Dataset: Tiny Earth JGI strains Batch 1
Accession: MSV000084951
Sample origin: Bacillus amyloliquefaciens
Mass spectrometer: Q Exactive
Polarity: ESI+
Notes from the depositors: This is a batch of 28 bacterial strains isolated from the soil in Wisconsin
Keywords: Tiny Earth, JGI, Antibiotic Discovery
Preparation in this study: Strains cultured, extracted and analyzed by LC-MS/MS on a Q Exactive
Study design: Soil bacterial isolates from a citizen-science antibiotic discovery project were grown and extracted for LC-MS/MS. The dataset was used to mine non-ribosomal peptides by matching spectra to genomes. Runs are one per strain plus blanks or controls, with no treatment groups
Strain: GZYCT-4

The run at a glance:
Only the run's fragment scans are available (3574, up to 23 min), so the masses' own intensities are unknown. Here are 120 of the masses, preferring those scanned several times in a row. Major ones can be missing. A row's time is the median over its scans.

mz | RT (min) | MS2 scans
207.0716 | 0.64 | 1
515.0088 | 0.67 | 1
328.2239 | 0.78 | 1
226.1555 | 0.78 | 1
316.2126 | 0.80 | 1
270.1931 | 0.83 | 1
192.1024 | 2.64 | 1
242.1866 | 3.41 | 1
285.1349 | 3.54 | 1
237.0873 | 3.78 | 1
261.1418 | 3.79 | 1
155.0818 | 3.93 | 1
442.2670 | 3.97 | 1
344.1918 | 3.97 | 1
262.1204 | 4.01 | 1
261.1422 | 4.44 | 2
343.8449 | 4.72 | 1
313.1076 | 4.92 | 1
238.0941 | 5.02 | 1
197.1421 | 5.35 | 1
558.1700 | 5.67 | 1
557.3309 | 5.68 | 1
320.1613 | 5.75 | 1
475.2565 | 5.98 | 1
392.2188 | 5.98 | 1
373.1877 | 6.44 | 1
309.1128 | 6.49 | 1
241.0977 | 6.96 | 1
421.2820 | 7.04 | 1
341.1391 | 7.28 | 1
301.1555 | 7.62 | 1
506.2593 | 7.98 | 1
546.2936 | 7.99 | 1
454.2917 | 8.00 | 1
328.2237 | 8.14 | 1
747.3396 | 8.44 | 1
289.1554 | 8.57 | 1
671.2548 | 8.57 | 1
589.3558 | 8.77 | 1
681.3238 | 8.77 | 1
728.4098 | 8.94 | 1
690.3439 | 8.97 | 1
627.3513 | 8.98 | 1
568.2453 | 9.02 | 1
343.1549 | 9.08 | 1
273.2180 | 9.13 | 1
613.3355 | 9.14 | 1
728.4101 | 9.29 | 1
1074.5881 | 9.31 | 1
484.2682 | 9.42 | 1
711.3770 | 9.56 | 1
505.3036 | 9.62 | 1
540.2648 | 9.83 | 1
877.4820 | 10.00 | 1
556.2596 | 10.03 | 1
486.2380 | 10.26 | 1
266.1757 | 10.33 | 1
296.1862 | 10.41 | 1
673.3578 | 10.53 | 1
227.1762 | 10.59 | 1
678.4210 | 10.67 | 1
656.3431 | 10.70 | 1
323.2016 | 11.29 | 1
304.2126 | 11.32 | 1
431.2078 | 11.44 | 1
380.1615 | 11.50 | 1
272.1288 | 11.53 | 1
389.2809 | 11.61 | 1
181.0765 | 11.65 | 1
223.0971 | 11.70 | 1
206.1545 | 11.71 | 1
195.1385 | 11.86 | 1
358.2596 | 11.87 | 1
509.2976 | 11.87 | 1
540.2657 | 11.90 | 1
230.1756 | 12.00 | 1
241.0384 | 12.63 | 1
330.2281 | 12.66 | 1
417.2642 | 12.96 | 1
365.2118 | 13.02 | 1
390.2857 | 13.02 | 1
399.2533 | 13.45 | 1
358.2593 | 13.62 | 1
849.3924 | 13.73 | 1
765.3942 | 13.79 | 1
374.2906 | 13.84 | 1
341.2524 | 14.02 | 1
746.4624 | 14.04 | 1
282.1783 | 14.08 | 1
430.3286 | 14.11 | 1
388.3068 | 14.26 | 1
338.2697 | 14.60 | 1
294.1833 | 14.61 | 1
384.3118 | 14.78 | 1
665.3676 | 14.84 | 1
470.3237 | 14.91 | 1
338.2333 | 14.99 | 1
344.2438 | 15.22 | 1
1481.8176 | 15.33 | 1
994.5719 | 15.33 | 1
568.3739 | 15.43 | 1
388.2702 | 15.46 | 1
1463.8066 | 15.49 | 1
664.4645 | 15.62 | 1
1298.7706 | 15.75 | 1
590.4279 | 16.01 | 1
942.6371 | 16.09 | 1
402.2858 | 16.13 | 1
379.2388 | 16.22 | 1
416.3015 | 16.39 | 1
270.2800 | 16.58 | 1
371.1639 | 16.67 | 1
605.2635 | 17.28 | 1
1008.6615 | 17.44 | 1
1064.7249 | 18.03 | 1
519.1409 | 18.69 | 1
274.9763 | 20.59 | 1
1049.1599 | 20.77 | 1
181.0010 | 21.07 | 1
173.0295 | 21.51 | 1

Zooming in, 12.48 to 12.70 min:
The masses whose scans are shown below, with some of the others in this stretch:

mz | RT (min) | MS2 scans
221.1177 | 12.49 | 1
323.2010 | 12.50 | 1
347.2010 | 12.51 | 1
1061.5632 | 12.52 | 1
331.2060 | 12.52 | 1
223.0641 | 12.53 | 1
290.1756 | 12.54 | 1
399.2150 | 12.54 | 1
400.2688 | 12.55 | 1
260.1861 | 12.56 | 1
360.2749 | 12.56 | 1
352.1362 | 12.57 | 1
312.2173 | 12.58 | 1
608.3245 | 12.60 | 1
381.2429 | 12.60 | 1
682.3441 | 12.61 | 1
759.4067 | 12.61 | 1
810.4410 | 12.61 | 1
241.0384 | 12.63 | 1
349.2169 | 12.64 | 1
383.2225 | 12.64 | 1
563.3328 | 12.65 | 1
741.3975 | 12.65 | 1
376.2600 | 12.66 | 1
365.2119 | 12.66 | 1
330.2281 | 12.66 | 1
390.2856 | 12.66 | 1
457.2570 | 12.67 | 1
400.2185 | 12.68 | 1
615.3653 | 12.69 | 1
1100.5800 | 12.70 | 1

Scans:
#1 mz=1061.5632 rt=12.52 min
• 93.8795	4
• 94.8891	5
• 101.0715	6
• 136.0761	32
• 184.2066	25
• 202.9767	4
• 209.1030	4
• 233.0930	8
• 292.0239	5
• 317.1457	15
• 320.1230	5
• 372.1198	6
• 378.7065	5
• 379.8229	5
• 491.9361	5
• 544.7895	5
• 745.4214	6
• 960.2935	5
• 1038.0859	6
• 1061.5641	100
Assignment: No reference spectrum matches. Formula: undetermined. Small ions: 136.0761 C8H10NO+, 101.0715 C4H9N2O+. Commonly read as 136.0761 (tyrosine immonium), though other structures fit.

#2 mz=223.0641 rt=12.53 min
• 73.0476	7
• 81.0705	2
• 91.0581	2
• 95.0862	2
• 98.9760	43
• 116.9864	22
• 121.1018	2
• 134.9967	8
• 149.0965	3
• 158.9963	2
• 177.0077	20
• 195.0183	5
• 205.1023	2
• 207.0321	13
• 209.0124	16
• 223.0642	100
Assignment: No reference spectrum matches. Formula: undetermined. Small ions: 95.0862 C7H11+.

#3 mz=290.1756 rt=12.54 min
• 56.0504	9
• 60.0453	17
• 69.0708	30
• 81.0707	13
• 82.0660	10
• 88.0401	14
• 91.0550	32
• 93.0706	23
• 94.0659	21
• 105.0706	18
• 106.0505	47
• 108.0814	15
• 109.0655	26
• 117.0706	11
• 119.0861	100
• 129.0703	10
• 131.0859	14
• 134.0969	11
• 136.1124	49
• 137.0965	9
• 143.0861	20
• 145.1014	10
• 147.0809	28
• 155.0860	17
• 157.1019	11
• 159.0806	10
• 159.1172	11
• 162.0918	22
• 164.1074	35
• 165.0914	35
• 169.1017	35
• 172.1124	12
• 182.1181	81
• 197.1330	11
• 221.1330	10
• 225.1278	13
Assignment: Ion formula C17H24NO3+; adduct and structure open.
Peaks:
  56.0504 C3H6N+
  60.0453 C2H6NO+
  69.0708 C5H9+
  81.0707 C6H9+
  82.0660 C5H8N+
  88.0401 C3H6NO2+
  91.0550 C7H7+
  93.0706 C7H9+
  94.0659 C6H8N+
  105.0706 C8H9+
  106.0505 C3H8NO3+
  108.0814 C7H10N+
  109.0655 C7H9O+
  117.0706 C9H9+
  119.0861 C9H11+
  129.0703 C10H9+
  131.0859 C10H11+
  134.0969 C9H12N+
  136.1124 C9H14N+
  137.0965 C9H13O+
  143.0861 C11H11+
  145.1014 C11H13+
  147.0809 C10H11O+
  155.0860 C12H11+
  157.1019 C12H13+
  159.0806 C11H11O+
  159.1172 C12H15+
  162.0918 C10H12NO+
  164.1074 C10H14NO+
  165.0914 C10H13O2+
  169.1017 C13H13+
  172.1124 C12H14N+
  182.1181 C10H16NO2+
  197.1330 C15H17+
  225.1278 C16H17O+

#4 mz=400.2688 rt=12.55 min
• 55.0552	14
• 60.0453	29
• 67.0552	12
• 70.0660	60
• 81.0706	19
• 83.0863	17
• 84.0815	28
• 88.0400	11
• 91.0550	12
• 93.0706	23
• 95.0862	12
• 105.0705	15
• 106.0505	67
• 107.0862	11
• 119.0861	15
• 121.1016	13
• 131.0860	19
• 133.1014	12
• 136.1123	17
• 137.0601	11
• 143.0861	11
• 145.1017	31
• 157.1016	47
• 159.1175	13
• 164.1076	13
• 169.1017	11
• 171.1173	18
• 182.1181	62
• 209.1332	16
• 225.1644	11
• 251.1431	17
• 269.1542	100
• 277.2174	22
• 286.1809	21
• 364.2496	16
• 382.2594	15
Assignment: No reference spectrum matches. Formula: undetermined. Precursor loses H2O to 382.2594. Small ions: 171.1173 C13H15+, 169.1017 C13H13+, 164.1076 C10H14NO+, 159.1175 C12H15+, 157.1016 C12H13+, 145.1017 C11H13+, 143.0861 C11H11+, 136.1123 C9H14N+, 133.1014 C10H13+, 131.0860 C10H11+, 121.1016 C9H13+, 119.0861 C9H11+, 107.0862 C8H11+, 106.0505 C3H8NO3+, 105.0705 C8H9+, 95.0862 C7H11+, 93.0706 C7H9+, 91.0550 C7H7+, 88.0400 C3H6NO2+, 84.0815 C5H10N+, 83.0863 C6H11+, 81.0706 C6H9+. Commonly read as 84.0815 (lysine or pipecolate immonium), though other structures fit.

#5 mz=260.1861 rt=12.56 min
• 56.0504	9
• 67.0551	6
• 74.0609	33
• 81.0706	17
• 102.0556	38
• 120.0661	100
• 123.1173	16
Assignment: Ion formula C13H26NO4+; adduct and structure open. Class: Carboxylic acids and derivatives.
Peaks:
  56.0504 C3H6N+
  67.0551 C5H7+
  74.0609 C3H8NO+
  81.0706 C6H9+
  102.0556 C4H8NO2+
  120.0661 C4H10NO3+
  123.1173 C9H15+

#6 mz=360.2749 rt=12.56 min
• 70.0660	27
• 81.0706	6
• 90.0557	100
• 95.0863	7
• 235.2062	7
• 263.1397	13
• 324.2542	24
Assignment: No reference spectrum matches. Ranked ion formulas (unconfirmed): C19H38NO5+ 0.63. Assuming C19H38NO5+: peaks explained: 324.2542 C19H34NO3+, 235.2062 C16H27O+, 95.0863 C7H11+, 90.0557 C3H8NO2+, 81.0706 C6H9+, 70.0660 C4H8N+. Precursor loses 2 H2O to 324.2542.

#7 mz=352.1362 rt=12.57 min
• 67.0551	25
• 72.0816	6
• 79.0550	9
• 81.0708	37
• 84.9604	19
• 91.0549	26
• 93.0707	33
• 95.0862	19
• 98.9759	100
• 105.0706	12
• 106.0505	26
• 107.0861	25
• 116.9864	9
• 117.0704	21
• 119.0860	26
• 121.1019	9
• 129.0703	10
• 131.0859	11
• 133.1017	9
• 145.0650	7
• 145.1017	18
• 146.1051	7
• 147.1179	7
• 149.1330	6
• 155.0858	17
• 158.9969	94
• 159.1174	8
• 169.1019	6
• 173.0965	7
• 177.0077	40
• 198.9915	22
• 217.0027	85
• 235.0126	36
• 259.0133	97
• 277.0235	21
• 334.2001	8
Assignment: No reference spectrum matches. Formula: undetermined. Small ions: 169.1019 C13H13+, 159.1174 C12H15+, 155.0858 C12H11+, 149.1330 C11H17+, 147.1179 C11H15+, 145.1017 C11H13+, 145.0650 C10H9O+, 133.1017 C10H13+, 131.0859 C10H11+, 129.0703 C10H9+, 121.1019 C9H13+, 119.0860 C9H11+, 117.0704 C9H9+, 107.0861 C8H11+, 106.0505 C3H8NO3+, 105.0706 C8H9+, 95.0862 C7H11+, 93.0707 C7H9+, 91.0549 C7H7+, 79.0550 C6H7+. Commonly read as 91.0549 (benzyl or tropylium), though other structures fit.

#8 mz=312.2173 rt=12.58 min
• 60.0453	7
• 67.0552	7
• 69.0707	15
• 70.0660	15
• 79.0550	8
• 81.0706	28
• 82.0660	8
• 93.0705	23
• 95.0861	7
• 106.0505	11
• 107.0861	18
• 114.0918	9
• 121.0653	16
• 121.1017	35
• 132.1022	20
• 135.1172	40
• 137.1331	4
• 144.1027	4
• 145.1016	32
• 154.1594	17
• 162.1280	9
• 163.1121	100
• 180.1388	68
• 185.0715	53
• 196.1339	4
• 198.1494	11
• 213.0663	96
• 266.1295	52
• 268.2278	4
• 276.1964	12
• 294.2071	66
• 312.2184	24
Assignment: Ion formula C17H30NO4+; adduct and structure open.
Peaks:
  60.0453 C2H6NO+
  67.0552 C5H7+
  69.0707 C5H9+
  70.0660 C4H8N+
  79.0550 C6H7+
  81.0706 C6H9+
  82.0660 C5H8N+
  93.0705 C7H9+
  95.0861 C7H11+
  106.0505 C3H8NO3+
  107.0861 C8H11+
  114.0918 C6H12NO+
  121.0653 C8H9O+
  121.1017 C9H13+
  132.1022 C6H14NO2+
  135.1172 C10H15+
  137.1331 C10H17+
  144.1027 C7H14NO2+
  145.1016 C11H13+
  154.1594 C10H20N+
  162.1280 C11H16N+
  163.1121 C11H15O+
  180.1388 C11H18NO+
  196.1339 C11H18NO2+
  198.1494 C11H20NO2+
  268.2278 C16H30NO2+
  276.1964 C17H26NO2+
  294.2071 C17H28NO3+
  312.2184 precursor

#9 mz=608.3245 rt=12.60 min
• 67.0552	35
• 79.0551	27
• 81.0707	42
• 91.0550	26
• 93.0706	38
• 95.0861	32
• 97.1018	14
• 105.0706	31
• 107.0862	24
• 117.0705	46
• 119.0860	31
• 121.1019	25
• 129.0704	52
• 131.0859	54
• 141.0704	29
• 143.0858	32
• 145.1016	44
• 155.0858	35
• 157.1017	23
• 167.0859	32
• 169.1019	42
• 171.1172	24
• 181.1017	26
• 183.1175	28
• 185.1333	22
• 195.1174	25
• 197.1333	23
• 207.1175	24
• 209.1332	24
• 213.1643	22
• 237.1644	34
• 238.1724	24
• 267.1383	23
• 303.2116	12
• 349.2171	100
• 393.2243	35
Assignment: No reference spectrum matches. Ranked ion formulas (unconfirmed): C35H46NO8+ 0.21. Small ions: 171.1172 C13H15+, 169.1019 C13H13+, 157.1017 C12H13+, 155.0858 C12H11+, 145.1016 C11H13+, 143.0858 C11H11+, 141.0704 C11H9+, 131.0859 C10H11+, 129.0704 C10H9+, 121.1019 C9H13+, 119.0860 C9H11+, 117.0705 C9H9+, 107.0862 C8H11+, 105.0706 C8H9+, 97.1018 C7H13+, 95.0861 C7H11+, 93.0706 C7H9+, 91.0550 C7H7+, 81.0707 C6H9+, 79.0551 C6H7+. Commonly read as 91.0550 (benzyl or tropylium), though other structures fit.

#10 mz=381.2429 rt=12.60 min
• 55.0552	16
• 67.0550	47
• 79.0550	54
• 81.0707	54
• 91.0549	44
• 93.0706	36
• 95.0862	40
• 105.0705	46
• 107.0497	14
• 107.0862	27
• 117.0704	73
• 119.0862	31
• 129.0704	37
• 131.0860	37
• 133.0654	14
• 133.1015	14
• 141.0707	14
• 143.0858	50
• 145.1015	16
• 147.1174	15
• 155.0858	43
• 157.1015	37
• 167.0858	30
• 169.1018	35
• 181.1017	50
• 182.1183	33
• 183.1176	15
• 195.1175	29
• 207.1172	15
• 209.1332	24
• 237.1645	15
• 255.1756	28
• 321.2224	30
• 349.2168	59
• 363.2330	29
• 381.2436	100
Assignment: Level 4: C25H33O3+.
Peaks:
  55.0552 C4H7+
  67.0550 C5H7+
  79.0550 C6H7+
  81.0707 C6H9+
  91.0549 C7H7+
  93.0706 C7H9+
  95.0862 C7H11+
  105.0705 C8H9+
  107.0497 C7H7O+
  107.0862 C8H11+
  117.0704 C9H9+
  119.0862 C9H11+
  129.0704 C10H9+
  131.0860 C10H11+
  133.0654 C9H9O+
  133.1015 C10H13+
  141.0707 C11H9+
  143.0858 C11H11+
  145.1015 C11H13+
  147.1174 C11H15+
  155.0858 C12H11+
  157.1015 C12H13+
  167.0858 C13H11+
  169.1018 C13H13+
  181.1017 C14H13+
  183.1176 C14H15+
  195.1175 C15H15+
  207.1172 C16H15+
  209.1332 C16H17+
  237.1645 C18H21+
  255.1756 C18H23O+
  321.2224 C23H29O+
  349.2168 C24H29O2+
  363.2330 C25H31O2+
  381.2436 precursor

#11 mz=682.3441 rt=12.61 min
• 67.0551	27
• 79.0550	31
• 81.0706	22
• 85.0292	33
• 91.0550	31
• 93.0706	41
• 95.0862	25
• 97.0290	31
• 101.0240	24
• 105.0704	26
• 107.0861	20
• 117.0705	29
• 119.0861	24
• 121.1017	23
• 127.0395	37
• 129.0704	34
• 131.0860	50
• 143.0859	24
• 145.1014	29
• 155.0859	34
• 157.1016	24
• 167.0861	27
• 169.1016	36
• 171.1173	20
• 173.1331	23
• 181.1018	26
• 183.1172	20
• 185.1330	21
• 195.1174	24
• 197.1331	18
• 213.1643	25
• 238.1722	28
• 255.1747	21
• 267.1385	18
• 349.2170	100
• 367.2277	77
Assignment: Likely formula C34H48O13 ([M+NH4]+, ion C34H52NO13+).
Peaks:
  67.0551 C5H7+
  79.0550 C6H7+
  81.0706 C6H9+
  85.0292 C4H5O2+
  91.0550 C7H7+
  93.0706 C7H9+
  95.0862 C7H11+
  97.0290 C5H5O2+
  101.0240 C4H5O3+
  105.0704 C8H9+
  107.0861 C8H11+
  117.0705 C9H9+
  119.0861 C9H11+
  121.1017 C9H13+
  127.0395 C6H7O3+
  129.0704 C10H9+
  131.0860 C10H11+
  143.0859 C11H11+
  145.1014 C11H13+
  155.0859 C12H11+
  157.1016 C12H13+
  167.0861 C13H11+
  169.1016 C13H13+
  171.1173 C13H15+
  173.1331 C13H17+
  181.1018 C14H13+
  183.1172 C14H15+
  185.1330 C14H17+
  195.1174 C15H15+
  197.1331 C15H17+
  213.1643 C16H21+
  238.1722 C18H22+•
  255.1747 C18H23O+
  267.1385 C18H19O2+
  349.2170 C24H29O2+
  367.2277 C24H31O3+
Chance of each structure for C34H48O13 [M+NH4]+:
  Macrolactin W, CC1CCCC=CC=CC(O)CC(O)CC=CC=CC(OC(=O)CCC(=O)OC2OC(CO)C(O)C(O)C2O)CC=CC=CC(=O)O1, p=16%
  CC1CCCC=CC=CC(O)CC(O)CC=CC=CC(OC2OC(COC(=O)CCC(=O)O)C(O)C(O)C2O)CC=CC=CC(=O)O1, p=14%
  none of these, p=70%

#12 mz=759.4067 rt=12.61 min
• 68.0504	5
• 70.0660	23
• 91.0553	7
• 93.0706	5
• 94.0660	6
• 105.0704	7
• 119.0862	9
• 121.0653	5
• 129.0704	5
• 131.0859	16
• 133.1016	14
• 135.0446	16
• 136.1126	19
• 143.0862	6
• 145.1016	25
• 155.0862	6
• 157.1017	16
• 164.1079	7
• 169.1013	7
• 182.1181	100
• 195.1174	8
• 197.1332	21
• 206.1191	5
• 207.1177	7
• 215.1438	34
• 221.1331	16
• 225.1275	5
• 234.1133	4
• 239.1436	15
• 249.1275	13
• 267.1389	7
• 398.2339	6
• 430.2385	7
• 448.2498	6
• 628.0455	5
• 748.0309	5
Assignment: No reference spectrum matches. Formula: undetermined. Small ions: 169.1013 C13H13+, 164.1079 C10H14NO+, 157.1017 C12H13+, 155.0862 C12H11+, 145.1016 C11H13+, 143.0862 C11H11+, 136.1126 C9H14N+, 133.1016 C10H13+, 131.0859 C10H11+, 129.0704 C10H9+, 119.0862 C9H11+, 105.0704 C8H9+.

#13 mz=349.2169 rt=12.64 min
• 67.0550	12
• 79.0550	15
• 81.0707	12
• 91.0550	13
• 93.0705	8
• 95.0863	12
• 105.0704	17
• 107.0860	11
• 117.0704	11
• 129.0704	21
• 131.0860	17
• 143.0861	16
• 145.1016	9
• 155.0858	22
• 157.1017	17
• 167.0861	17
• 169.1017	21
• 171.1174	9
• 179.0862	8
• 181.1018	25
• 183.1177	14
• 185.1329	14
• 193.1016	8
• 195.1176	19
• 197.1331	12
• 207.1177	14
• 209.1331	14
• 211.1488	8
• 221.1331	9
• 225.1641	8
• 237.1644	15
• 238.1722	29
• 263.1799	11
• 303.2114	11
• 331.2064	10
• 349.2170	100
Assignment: Ion formula C24H29O2+; adduct and structure open.
Peaks:
  67.0550 C5H7+
  79.0550 C6H7+
  81.0707 C6H9+
  91.0550 C7H7+
  93.0705 C7H9+
  95.0863 C7H11+
  105.0704 C8H9+
  107.0860 C8H11+
  117.0704 C9H9+
  129.0704 C10H9+
  131.0860 C10H11+
  143.0861 C11H11+
  145.1016 C11H13+
  155.0858 C12H11+
  157.1017 C12H13+
  167.0861 C13H11+
  169.1017 C13H13+
  171.1174 C13H15+
  179.0862 C14H11+
  181.1018 C14H13+
  183.1177 C14H15+
  185.1329 C14H17+
  193.1016 C15H13+
  195.1176 C15H15+
  197.1331 C15H17+
  207.1177 C16H15+
  209.1331 C16H17+
  211.1488 C16H19+
  221.1331 C17H17+
  225.1641 C17H21+
  237.1644 C18H21+
  238.1722 C18H22+•
  263.1799 C20H23+
  303.2114 C23H27+
  331.2064 C24H27O+
  349.2170 precursor

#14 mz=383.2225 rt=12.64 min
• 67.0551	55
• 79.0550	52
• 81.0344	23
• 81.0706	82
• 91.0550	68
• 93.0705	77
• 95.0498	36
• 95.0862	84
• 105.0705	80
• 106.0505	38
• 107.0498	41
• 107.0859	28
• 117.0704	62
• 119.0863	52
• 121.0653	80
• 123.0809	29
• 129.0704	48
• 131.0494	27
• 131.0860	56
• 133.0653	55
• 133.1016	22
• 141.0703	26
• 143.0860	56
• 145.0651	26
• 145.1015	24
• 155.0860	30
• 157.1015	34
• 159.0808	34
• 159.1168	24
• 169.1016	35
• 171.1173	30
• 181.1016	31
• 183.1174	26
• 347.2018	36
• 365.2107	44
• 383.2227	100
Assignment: Formula only (level 4): ion C24H31O4+; adduct uncertain.
Peaks:
  67.0551 C5H7+
  79.0550 C6H7+
  81.0344 C5H5O+
  81.0706 C6H9+
  91.0550 C7H7+
  93.0705 C7H9+
  95.0498 C6H7O+
  95.0862 C7H11+
  105.0705 C8H9+
  107.0498 C7H7O+
  107.0859 C8H11+
  117.0704 C9H9+
  119.0863 C9H11+
  121.0653 C8H9O+
  123.0809 C8H11O+
  129.0704 C10H9+
  131.0494 C9H7O+
  131.0860 C10H11+
  133.0653 C9H9O+
  133.1016 C10H13+
  141.0703 C11H9+
  143.0860 C11H11+
  145.0651 C10H9O+
  145.1015 C11H13+
  155.0860 C12H11+
  157.1015 C12H13+
  159.0808 C11H11O+
  159.1168 C12H15+
  169.1016 C13H13+
  171.1173 C13H15+
  181.1016 C14H13+
  183.1174 C14H15+
  347.2018 C24H27O2+
  383.2227 precursor

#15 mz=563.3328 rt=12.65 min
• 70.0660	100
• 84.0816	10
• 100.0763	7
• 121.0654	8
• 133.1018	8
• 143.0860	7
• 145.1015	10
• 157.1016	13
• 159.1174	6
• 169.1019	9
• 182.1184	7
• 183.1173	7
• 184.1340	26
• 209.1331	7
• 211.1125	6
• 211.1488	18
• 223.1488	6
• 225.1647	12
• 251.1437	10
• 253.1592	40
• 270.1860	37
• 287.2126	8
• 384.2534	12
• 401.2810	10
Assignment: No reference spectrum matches. Formula: undetermined. Small ions: 169.1019 C13H13+, 159.1174 C12H15+, 157.1016 C12H13+, 145.1015 C11H13+, 143.0860 C11H11+, 133.1018 C10H13+, 121.0654 C8H9O+, 100.0763 C5H10NO+, 84.0816 C5H10N+.

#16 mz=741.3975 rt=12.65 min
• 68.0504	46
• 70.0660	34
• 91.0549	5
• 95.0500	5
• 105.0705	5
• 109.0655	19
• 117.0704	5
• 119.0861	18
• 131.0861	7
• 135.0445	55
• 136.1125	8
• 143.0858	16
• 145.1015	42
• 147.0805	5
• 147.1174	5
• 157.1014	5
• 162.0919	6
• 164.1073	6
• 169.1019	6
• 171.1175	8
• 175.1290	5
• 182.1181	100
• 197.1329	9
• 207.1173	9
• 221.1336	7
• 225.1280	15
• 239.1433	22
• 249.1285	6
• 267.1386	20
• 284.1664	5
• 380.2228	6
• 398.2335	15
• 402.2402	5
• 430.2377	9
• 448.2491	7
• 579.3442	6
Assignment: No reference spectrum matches. Formula: undetermined. Small ions: 171.1175 C13H15+, 169.1019 C13H13+, 164.1073 C10H14NO+, 157.1014 C12H13+, 145.1015 C11H13+, 143.0858 C11H11+, 136.1125 C9H14N+, 131.0861 C10H11+, 119.0861 C9H11+, 109.0655 C7H9O+, 91.0549 C7H7+.

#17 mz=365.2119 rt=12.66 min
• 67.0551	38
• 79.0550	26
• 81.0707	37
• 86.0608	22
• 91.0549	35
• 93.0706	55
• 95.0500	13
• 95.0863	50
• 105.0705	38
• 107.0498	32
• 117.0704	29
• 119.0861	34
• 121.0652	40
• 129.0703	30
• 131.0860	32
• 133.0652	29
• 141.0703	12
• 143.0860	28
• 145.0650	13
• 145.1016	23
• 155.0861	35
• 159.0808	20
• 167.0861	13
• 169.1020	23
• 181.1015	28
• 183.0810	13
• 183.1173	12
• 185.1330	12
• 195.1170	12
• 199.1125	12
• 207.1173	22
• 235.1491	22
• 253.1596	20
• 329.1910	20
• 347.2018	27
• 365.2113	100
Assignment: Ion formula C24H29O3+; adduct and structure open.
Peaks:
  67.0551 C5H7+
  79.0550 C6H7+
  81.0707 C6H9+
  91.0549 C7H7+
  93.0706 C7H9+
  95.0500 C6H7O+
  95.0863 C7H11+
  105.0705 C8H9+
  107.0498 C7H7O+
  117.0704 C9H9+
  119.0861 C9H11+
  121.0652 C8H9O+
  129.0703 C10H9+
  131.0860 C10H11+
  133.0652 C9H9O+
  141.0703 C11H9+
  143.0860 C11H11+
  145.0650 C10H9O+
  145.1016 C11H13+
  155.0861 C12H11+
  159.0808 C11H11O+
  167.0861 C13H11+
  169.1020 C13H13+
  181.1015 C14H13+
  183.0810 C13H11O+
  183.1173 C14H15+
  185.1330 C14H17+
  195.1170 C15H15+
  199.1125 C14H15O+
  207.1173 C16H15+
  235.1491 C18H19+
  253.1596 C18H21O+
  329.1910 C24H25O+
  347.2018 C24H27O2+
  365.2113 precursor

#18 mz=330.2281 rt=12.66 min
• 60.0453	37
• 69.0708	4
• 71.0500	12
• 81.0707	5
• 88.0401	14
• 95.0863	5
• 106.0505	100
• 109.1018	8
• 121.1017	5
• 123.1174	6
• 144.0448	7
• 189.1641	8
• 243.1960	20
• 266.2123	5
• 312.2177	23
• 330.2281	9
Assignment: Likely formula C17H31NO5 ([M+H]+, ion C17H32NO5+).
Peaks:
  60.0453 C2H6NO+
  69.0708 C5H9+
  71.0500 C4H7O+
  81.0707 C6H9+
  88.0401 C3H6NO2+
  95.0863 C7H11+
  106.0505 C3H8NO3+
  109.1018 C8H13+
  121.1017 C9H13+
  123.1174 C9H15+
  144.0448 C9H6NO+
  189.1641 C14H21+
  243.1960 C14H27O3+
  266.2123 C16H28NO2+
  312.2177 C17H30NO4+
  330.2281 precursor

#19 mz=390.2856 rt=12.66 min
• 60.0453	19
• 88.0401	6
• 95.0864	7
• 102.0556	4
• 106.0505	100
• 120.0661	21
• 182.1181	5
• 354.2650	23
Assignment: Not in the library, but it fragments like 3-hydroxyhexadecanoyl serine (CCCCCCCCCCCCCC(O)CC(=O)NC(CO)C(=O)O) offset by +30.0106 = +CH2O. So [M+H]+ of C20H39NO6. The scaffold is a hypothesis.
Peaks:
  60.0453 C2H6NO+
  88.0401 C3H6NO2+
  95.0864 C7H11+
  106.0505 C3H8NO3+
  354.2650 C20H36NO4+

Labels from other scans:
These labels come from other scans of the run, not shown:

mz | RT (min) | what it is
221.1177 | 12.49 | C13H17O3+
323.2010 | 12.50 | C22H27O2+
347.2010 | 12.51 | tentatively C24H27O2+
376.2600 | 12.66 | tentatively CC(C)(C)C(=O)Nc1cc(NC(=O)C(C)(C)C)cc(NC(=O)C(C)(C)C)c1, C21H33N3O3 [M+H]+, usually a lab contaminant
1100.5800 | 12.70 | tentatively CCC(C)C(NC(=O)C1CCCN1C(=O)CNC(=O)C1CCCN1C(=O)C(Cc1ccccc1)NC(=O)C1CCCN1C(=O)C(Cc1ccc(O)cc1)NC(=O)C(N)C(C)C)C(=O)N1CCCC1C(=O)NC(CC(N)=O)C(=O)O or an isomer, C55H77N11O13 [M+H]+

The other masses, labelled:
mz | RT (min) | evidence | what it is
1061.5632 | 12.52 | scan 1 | unknown
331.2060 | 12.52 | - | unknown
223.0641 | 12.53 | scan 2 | unknown
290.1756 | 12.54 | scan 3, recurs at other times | C17H24NO3+ (perhaps background, or a peak's tail)
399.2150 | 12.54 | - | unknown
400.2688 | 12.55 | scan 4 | unknown
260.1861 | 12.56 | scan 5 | C13H26NO4+
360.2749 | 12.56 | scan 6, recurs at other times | unknown (perhaps background, or a peak's tail)
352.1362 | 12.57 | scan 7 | unknown
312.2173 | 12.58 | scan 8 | C17H30NO4+
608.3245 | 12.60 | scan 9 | unknown
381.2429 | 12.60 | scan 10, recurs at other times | C25H33O3+ (perhaps background, or a peak's tail)
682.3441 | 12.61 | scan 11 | probably C34H48O13 [M+NH4]+
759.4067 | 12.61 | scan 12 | unknown
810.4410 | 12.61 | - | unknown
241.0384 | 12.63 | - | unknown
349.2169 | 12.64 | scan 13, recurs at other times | C24H29O2+ (perhaps background, or a peak's tail)
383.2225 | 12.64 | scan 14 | C24H31O4+
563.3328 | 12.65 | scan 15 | unknown
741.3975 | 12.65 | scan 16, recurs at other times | unknown (perhaps background, or a peak's tail)
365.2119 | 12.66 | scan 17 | C24H29O3+
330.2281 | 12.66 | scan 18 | probably C17H31NO5 [M+H]+
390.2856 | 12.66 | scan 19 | probably C20H39NO6 [M+H]+
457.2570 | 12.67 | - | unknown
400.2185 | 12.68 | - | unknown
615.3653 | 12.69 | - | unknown